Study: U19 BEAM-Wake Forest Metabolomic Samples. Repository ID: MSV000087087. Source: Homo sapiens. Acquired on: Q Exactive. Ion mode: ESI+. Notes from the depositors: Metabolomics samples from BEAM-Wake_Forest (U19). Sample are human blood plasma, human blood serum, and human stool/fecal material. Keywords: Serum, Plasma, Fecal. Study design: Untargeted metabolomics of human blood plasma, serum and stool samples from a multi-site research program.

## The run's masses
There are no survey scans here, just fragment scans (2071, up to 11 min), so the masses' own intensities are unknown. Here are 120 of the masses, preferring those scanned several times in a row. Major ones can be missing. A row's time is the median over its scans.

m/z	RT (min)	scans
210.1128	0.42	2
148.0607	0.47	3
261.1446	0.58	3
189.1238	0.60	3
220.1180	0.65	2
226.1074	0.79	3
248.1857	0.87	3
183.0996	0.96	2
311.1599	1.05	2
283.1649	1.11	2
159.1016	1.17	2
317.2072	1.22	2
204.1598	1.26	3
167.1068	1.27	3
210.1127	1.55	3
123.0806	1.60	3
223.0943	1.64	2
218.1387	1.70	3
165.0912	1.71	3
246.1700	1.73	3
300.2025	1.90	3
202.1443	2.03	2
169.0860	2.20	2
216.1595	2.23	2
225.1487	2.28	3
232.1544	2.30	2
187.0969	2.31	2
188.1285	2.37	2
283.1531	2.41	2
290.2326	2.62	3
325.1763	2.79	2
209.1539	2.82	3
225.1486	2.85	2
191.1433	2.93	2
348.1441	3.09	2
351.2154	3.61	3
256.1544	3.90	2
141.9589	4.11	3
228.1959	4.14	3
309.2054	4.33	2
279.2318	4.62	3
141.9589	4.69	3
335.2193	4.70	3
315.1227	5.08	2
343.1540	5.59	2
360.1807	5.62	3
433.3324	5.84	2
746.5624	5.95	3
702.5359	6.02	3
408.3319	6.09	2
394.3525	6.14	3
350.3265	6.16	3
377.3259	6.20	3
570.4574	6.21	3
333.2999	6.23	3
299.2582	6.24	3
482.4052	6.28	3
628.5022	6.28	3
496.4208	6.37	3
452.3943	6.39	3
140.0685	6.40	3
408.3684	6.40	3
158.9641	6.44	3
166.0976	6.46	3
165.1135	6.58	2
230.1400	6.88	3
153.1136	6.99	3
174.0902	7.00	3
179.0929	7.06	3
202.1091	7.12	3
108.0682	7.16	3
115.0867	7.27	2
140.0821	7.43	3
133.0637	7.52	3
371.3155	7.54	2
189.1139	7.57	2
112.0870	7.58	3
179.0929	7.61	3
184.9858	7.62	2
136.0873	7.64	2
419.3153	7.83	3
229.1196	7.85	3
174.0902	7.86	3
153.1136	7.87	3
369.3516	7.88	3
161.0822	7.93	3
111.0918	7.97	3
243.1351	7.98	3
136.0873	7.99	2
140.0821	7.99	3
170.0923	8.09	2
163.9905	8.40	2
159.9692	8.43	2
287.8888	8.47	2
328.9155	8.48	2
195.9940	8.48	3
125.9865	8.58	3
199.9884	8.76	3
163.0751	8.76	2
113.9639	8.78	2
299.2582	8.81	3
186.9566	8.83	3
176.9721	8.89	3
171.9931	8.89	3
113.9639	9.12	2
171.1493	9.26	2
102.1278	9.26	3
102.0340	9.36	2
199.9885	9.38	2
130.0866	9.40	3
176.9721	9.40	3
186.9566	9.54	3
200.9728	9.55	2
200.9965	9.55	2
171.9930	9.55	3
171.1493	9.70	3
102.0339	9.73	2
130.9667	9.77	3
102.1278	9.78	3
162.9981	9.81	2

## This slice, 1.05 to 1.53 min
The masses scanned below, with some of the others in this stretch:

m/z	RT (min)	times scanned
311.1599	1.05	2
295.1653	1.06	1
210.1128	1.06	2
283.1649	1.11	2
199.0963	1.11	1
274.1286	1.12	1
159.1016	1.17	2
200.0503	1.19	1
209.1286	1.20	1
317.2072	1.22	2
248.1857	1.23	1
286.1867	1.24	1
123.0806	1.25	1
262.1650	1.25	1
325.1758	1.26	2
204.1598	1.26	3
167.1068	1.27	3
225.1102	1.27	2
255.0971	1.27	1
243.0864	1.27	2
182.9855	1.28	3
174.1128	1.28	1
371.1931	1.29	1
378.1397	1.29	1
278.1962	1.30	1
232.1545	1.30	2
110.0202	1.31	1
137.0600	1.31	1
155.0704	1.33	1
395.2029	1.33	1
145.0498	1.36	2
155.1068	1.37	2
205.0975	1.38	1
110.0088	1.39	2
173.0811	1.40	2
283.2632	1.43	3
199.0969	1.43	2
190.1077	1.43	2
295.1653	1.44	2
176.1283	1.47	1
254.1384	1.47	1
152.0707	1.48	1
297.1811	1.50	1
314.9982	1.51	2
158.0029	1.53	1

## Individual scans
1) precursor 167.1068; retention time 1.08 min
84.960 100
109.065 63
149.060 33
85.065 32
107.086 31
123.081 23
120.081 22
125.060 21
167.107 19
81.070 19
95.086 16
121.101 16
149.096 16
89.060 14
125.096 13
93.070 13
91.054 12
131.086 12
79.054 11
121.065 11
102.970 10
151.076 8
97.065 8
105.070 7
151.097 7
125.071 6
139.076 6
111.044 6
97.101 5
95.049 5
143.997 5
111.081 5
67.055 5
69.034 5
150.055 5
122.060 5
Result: Mass differences fit H2O to 149.096, C3H6 to 125.060, CH2O2 to 121.101, C2H4O2 to 107.086. Fragments with one fitting formula: 151.076 C9H11O2+, 149.096 C10H13O+, 139.076 C8H11O2+, 125.096 C8H13O+, 125.071 C6H9N2O+, 125.060 C7H9O2+, 123.081 C8H11O+, 121.101 C9H13+, 121.065 C8H9O+, 120.081 C8H10N+, 111.081 C7H11O+, 111.044 C6H7O2+, 109.065 C7H9O+, 107.086 C8H11+, 105.070 C8H9+, 97.101 C7H13+, 97.065 C6H9O+, 95.086 C7H11+, 95.049 C6H7O+, 93.070 C7H9+, 91.054 C7H7+, 89.060 C4H9O2+, 85.065 C5H9O+, 81.070 C6H9+, 79.054 C6H7+, 67.055 C5H7+. Possible markers: 120.081 (phenylalanine immonium).

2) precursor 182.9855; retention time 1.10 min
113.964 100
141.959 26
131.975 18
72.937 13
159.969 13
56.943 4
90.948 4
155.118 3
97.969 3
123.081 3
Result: Reads as inorganic or metal-containing ion. Confidence 0.80.

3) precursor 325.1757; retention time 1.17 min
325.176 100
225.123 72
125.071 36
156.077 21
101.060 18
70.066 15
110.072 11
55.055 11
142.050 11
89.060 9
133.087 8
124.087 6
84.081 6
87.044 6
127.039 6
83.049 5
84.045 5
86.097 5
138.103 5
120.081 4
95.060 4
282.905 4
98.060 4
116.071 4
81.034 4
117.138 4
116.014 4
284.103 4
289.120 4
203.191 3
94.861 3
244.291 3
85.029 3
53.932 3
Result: Ion C16H25N2O5+, likely [M+H]+ of C16H24N2O5; structure open. A better scan would help confirm this. Confidence 0.76.
Peaks:
- 55.055 = C4H7+
- 70.066 = C4H8N+
- 81.034 = C5H5O+
- 83.049 = C5H7O+
- 84.045 = C4H6NO+
- 84.081 = C5H10N+
- 85.029 = C4H5O2+
- 86.097 = C5H12N+
- 87.044 = C4H7O2+
- 89.060 = C4H9O2+
- 95.060 = C5H7N2+
- 98.060 = C5H8NO+
- 101.060 = C5H9O2+
- 116.071 = C5H10NO2+
- 117.138 = C6H17N2+
- 120.081 = C8H10N+
- 125.071 = C6H9N2O+
- 127.039 = C6H7O3+
- 133.087 = C6H13O3+
- 142.050 = C6H8NO3+
- 225.123 = C11H17N2O3+
- 325.176 = precursor

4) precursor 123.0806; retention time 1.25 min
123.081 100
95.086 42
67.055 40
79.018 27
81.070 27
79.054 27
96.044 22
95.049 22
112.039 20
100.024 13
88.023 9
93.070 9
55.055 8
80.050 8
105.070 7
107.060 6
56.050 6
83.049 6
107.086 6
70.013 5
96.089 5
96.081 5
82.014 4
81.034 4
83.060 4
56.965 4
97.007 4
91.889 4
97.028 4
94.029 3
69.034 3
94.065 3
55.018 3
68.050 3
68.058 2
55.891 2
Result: Ion C8H11O+, likely [M+H]+ of C8H10O; structure open. Confidence 0.84.
Peaks:
- 55.018 = C3H3O+
- 55.055 = C4H7+
- 67.055 = C5H7+
- 69.034 = C4H5O+
- 79.018 = C5H3O+
- 79.054 = C6H7+
- 81.034 = C5H5O+
- 81.070 = C6H9+
- 83.049 = C5H7O+
- 93.070 = C7H9+
- 95.049 = C6H7O+
- 95.086 = C7H11+
- 105.070 = C8H9+
- 123.081 = precursor

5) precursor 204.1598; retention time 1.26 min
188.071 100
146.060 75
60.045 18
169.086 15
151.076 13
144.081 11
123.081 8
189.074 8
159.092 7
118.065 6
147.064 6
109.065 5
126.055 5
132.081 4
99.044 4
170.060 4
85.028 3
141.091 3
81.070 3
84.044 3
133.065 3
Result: Composition C10H22NO3+; not identified further. A better scan would help confirm this. Some main peaks are unassigned, so the spectrum may be mixed.

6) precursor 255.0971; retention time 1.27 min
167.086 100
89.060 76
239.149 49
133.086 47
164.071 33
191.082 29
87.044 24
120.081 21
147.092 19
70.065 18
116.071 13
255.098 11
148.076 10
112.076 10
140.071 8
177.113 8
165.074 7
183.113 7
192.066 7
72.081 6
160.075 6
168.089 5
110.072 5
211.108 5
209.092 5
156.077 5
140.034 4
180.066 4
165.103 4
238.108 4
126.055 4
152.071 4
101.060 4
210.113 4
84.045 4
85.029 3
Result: Composition C11H15N2O5+; not identified further. Confidence 0.99. Class: Carboxylic acids and derivatives.
Peaks:
- 70.065 = C4H8N+
- 72.081 = C4H10N+
- 87.044 = C4H7O2+
- 89.060 = C4H9O2+
- 112.076 = C6H10NO+
- 116.071 = C5H10NO2+
- 120.081 = C8H10N+
- 140.034 = C6H6NO3+
- 140.071 = C7H10NO2+
- 147.092 = C9H11N2+
- 148.076 = C9H10NO+
- 160.075 = C10H10NO+
- 164.071 = C9H10NO2+
- 165.103 = C9H13N2O+
- 180.066 = C9H10NO3+
- 183.113 = C9H15N2O2+
- 191.082 = C10H11N2O2+
- 192.066 = C10H10NO3+
- 209.092 = C10H13N2O3+
- 211.108 = C10H15N2O3+
- 255.098 = precursor

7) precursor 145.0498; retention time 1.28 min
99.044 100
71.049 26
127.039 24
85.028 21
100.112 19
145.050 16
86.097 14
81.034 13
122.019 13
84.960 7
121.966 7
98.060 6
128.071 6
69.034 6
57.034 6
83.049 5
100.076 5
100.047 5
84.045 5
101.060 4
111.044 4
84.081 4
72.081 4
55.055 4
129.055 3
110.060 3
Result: Mass differences fit H2O to 127.039, CH2O2 to 99.044, C2H4O2 to 85.028, C2H2O3 to 71.049. Fragments with one fitting formula: 127.039 C6H7O3+, 99.044 C5H7O2+, 85.028 C4H5O2+, 83.049 C5H7O+, 81.034 C5H5O+, 71.049 C4H7O+, 69.034 C4H5O+, 57.034 C3H5O+.

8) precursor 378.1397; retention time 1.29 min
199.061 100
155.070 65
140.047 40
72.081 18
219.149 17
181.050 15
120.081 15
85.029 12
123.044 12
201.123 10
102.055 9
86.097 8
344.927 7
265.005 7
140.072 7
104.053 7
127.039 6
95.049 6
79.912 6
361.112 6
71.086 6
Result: [M+NH4]+ of C15H20O10; probably Glucosyringic acid, COc1cc(C(=O)O)cc(OC)c1OC1OC(CO)C(O)C(O)C1O or a near isomer. Confidence 0.89. Class: Tannins.
Peaks:
- 71.086 = C5H11+
- 85.029 = C4H5O2+
- 95.049 = C6H7O+
- 123.044 = C7H7O2+
- 127.039 = C6H7O3+
- 140.047 = C7H8O3+•
- 155.070 = C8H11O3+
- 181.050 = C9H9O4+
- 199.061 = C9H11O5+
Ranked candidates for C15H20O10 [M+NH4]+:
- Glucosyringic acid, COc1cc(C(=O)O)cc(OC)c1OC1OC(CO)C(O)C(O)C1O: 38%
- Benzoic acid + 1O, 2MeO, O-Hex, COc1cc(C(=O)OC2OC(CO)C(O)C(O)C2O)cc(OC)c1O: 12%
- not listed: 50%

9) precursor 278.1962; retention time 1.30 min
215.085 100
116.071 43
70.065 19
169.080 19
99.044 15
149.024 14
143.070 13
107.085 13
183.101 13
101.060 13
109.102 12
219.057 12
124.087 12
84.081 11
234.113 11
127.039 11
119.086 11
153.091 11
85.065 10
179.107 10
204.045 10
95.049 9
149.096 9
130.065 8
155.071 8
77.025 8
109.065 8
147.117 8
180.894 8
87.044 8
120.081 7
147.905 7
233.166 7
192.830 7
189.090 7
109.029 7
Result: Tentative composition C13H28NO5+. Another ion of the same compound would help confirm this. Confidence 0.89.
Peaks:
- 70.065 = C4H8N+
- 84.081 = C5H10N+
- 85.065 = C5H9O+
- 87.044 = C4H7O2+
- 95.049 = C6H7O+
- 99.044 = C5H7O2+
- 101.060 = C5H9O2+
- 107.085 = C8H11+
- 109.029 = C6H5O2+
- 109.065 = C7H9O+
- 109.102 = C8H13+
- 116.071 = C5H10NO2+
- 119.086 = C9H11+
- 120.081 = C8H10N+
- 127.039 = C6H7O3+
- 130.065 = C9H8N+
- 143.070 = C7H11O3+
- 147.117 = C11H15+
- 149.096 = C10H13O+
- 179.107 = C11H15O2+
- 183.101 = C10H15O3+

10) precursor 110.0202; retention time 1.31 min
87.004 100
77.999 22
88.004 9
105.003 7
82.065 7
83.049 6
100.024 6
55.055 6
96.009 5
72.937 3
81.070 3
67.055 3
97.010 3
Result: Reads as inorganic or metal-containing ion. Confidence 0.91.

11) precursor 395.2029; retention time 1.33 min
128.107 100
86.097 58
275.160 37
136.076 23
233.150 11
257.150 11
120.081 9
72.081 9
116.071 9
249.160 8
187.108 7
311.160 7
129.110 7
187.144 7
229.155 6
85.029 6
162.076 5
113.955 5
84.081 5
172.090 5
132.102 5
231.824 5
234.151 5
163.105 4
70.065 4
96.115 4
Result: Tentative composition C16H31N2O9+. Confidence 0.64.
Peaks:
- 70.065 = C4H8N+
- 72.081 = C4H10N+
- 84.081 = C5H10N+
- 85.029 = C4H5O2+
- 86.097 = C5H12N+
- 116.071 = C5H10NO2+
- 120.081 = C8H10N+
- 128.107 = C7H14NO+
- 132.102 = C6H14NO2+
- 136.076 = C8H10NO+
- 162.076 = C6H12NO4+
- 187.108 = C8H15N2O3+
- 187.144 = C9H19N2O2+
- 229.155 = C11H21N2O3+
- 233.150 = C10H21N2O4+
- 249.160 = C14H21N2O2+
- 257.150 = C12H21N2O4+
- 275.160 = C12H23N2O5+
- 311.160 = C15H23N2O5+

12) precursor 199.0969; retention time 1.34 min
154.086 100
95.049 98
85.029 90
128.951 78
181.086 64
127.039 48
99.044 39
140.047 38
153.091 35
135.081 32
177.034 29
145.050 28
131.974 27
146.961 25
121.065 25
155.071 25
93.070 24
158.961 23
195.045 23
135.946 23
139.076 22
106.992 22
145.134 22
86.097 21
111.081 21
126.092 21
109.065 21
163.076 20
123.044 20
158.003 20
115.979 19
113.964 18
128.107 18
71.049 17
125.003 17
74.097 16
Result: Mass differences fit H2O to 181.086, CH2O2 to 153.091, C2H4O2 to 139.076, CH2O2 + H2O to 135.081. Fragments with one fitting formula: 155.071 C8H11O3+, 154.086 C8H12NO2+, 153.091 C9H13O2+, 145.050 C6H9O4+, 139.076 C8H11O2+, 135.081 C9H11O+, 127.039 C6H7O3+, 126.092 C7H12NO+, 123.044 C7H7O2+, 121.065 C8H9O+, 111.081 C7H11O+, 109.065 C7H9O+, 99.044 C5H7O2+, 95.049 C6H7O+, 93.070 C7H9+, 85.029 C4H5O2+, 71.049 C4H7O+.

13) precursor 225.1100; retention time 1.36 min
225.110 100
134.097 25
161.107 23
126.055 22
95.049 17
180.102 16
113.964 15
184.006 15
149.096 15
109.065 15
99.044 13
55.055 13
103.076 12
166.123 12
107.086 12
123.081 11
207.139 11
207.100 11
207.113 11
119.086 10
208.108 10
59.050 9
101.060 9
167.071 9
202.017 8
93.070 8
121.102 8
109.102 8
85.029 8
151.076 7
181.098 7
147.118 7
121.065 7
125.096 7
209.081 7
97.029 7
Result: Mass differences fit H2O to 207.100. Fragments with one fitting formula: 167.071 C9H11O3+, 161.107 C10H13N2+, 151.076 C9H11O2+, 134.097 C9H12N+, 125.096 C8H13O+, 109.102 C8H13+, 103.076 C5H11O2+, 101.060 C5H9O2+, 99.044 C5H7O2+, 85.029 C4H5O2+, 59.050 C3H7O+.

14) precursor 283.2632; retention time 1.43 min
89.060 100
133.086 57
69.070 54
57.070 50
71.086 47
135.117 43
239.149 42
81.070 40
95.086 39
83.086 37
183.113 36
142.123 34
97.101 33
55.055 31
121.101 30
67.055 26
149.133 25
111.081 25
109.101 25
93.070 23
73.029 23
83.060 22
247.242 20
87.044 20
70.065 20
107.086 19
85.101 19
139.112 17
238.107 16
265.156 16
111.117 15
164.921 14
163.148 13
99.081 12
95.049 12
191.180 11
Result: Mass differences fit 2 H2O to 247.242. Fragments with one fitting formula: 139.112 C9H15O+, 111.117 C8H15+, 111.081 C7H11O+, 109.101 C8H13+, 99.081 C6H11O+, 97.101 C7H13+, 95.086 C7H11+, 89.060 C4H9O2+, 87.044 C4H7O2+, 85.101 C6H13+, 83.086 C6H11+, 83.060 C4H7N2+, 81.070 C6H9+, 73.029 C3H5O2+, 71.086 C5H11+, 70.065 C4H8N+, 69.070 C5H9+, 67.055 C5H7+, 57.070 C4H9+, 55.055 C4H7+. Possible markers: 89.060 (polyethylene glycol unit), 70.065 (proline immonium).

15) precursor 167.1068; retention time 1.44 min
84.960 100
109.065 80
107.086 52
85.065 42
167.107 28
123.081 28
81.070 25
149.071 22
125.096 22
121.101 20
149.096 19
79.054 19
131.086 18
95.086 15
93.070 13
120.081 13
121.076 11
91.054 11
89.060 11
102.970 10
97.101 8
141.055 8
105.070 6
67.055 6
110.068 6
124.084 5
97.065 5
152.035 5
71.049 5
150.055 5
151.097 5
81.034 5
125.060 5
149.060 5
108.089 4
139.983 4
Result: Mass differences fit H2O to 149.096, C2H2O to 125.096, CH2O2 to 121.101, C2H4O2 to 107.086. Fragments with one fitting formula: 149.096 C10H13O+, 125.096 C8H13O+, 123.081 C8H11O+, 121.101 C9H13+, 121.076 C7H9N2+, 120.081 C8H10N+, 109.065 C7H9O+, 107.086 C8H11+, 105.070 C8H9+, 97.101 C7H13+, 97.065 C6H9O+, 95.086 C7H11+, 93.070 C7H9+, 91.054 C7H7+, 89.060 C4H9O2+, 85.065 C5H9O+, 81.070 C6H9+, 79.054 C6H7+, 71.049 C4H7O+, 67.055 C5H7+.

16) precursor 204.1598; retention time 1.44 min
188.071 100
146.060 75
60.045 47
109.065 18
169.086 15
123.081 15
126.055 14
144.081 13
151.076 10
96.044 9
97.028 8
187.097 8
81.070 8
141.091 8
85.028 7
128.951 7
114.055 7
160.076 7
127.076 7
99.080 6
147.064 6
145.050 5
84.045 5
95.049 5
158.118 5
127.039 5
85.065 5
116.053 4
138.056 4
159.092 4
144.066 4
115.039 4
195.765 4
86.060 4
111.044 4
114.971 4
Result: Composition C10H22NO3+; not identified further. A better scan would help confirm this. Some main peaks are unassigned, so the spectrum may be mixed.

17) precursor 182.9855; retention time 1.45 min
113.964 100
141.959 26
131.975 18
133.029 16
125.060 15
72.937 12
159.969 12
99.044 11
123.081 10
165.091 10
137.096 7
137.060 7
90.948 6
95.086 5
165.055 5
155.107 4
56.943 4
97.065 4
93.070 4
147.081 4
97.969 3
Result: Probably not a sample metabolite as such: iron adduct ion, FeC5H7N2O2+. Confidence 0.93.

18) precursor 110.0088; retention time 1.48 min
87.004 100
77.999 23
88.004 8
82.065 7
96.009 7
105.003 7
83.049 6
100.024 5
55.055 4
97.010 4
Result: Probably not a sample metabolite as such: magnesium adduct ion, MgC3H4NO2+. Confidence 0.94.

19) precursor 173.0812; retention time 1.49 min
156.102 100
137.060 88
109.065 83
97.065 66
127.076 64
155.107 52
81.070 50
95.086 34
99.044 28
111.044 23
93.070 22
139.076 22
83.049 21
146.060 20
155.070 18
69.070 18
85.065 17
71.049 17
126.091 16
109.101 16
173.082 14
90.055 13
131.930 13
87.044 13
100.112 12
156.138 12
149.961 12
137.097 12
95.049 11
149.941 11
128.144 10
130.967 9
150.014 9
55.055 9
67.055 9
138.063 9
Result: Ion C8H13O4+, likely [M+H]+ of C8H12O4; structure open. Confidence 0.80.
Peaks:
- 55.055 = C4H7+
- 67.055 = C5H7+
- 69.070 = C5H9+
- 71.049 = C4H7O+
- 81.070 = C6H9+
- 83.049 = C5H7O+
- 85.065 = C5H9O+
- 87.044 = C4H7O2+
- 93.070 = C7H9+
- 95.049 = C6H7O+
- 95.086 = C7H11+
- 97.065 = C6H9O+
- 99.044 = C5H7O2+
- 109.065 = C7H9O+
- 111.044 = C6H7O2+
- 127.076 = C7H11O2+
- 137.060 = C8H9O2+
- 155.070 = C8H11O3+
- 173.082 = precursor

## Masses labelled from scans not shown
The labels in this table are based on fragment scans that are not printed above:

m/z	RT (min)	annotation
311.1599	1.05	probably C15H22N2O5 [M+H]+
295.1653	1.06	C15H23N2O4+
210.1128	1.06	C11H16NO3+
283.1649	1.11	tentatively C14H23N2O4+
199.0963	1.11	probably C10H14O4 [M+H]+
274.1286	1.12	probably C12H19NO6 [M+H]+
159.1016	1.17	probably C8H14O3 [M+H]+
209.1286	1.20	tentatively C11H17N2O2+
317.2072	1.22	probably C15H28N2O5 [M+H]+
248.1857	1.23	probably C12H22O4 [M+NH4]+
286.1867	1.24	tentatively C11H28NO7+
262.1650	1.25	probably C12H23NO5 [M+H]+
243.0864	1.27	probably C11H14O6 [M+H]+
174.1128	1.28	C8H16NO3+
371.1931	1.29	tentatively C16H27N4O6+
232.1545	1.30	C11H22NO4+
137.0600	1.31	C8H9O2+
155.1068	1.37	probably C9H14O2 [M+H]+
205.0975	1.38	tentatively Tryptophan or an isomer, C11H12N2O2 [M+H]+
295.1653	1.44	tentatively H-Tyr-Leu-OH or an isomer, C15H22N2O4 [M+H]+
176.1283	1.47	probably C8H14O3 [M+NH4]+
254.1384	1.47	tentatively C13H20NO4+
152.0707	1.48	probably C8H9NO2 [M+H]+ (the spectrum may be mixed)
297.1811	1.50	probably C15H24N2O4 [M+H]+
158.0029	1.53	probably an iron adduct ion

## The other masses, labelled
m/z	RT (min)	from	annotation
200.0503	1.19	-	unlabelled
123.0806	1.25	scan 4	probably C8H10O [M+H]+
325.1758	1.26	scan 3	probably C16H24N2O5 [M+H]+
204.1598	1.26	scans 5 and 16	probably C10H22NO3+ (the spectrum may be mixed)
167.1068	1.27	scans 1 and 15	unlabelled
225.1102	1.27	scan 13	unlabelled
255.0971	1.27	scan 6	C11H15N2O5+
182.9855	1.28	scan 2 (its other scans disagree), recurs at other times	probably an inorganic or metal-containing ion (perhaps background, or a peak's tail)
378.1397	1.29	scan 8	likely Glucosyringic acid or an isomer, C15H20O10 [M+NH4]+
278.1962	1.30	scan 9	tentatively C13H28NO5+
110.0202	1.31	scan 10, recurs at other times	probably an inorganic or metal-containing ion (perhaps background, or a peak's tail)
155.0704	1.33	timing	probably [M+H-H2O]+ of the molecule that gives 173.0811 (C8H12O4)
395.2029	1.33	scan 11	tentatively C16H31N2O9+
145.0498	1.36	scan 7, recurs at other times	unlabelled (perhaps background, or a peak's tail)
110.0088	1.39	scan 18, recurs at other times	probably a magnesium adduct ion (perhaps background, or a peak's tail)
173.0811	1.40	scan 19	probably C8H12O4 [M+H]+
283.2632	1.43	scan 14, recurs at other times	unlabelled (perhaps background, or a peak's tail)
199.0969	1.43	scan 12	unlabelled
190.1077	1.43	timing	probably [M+NH4]+ of the molecule that gives 173.0811 (C8H12O4)
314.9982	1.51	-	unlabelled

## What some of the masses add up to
- At 1.40 min, 3 masses probably come from one molecule, C8H12O4: 173.0811 [M+H]+, 190.1077 [M+NH4]+ and 155.0704 [M+H-H2O]+.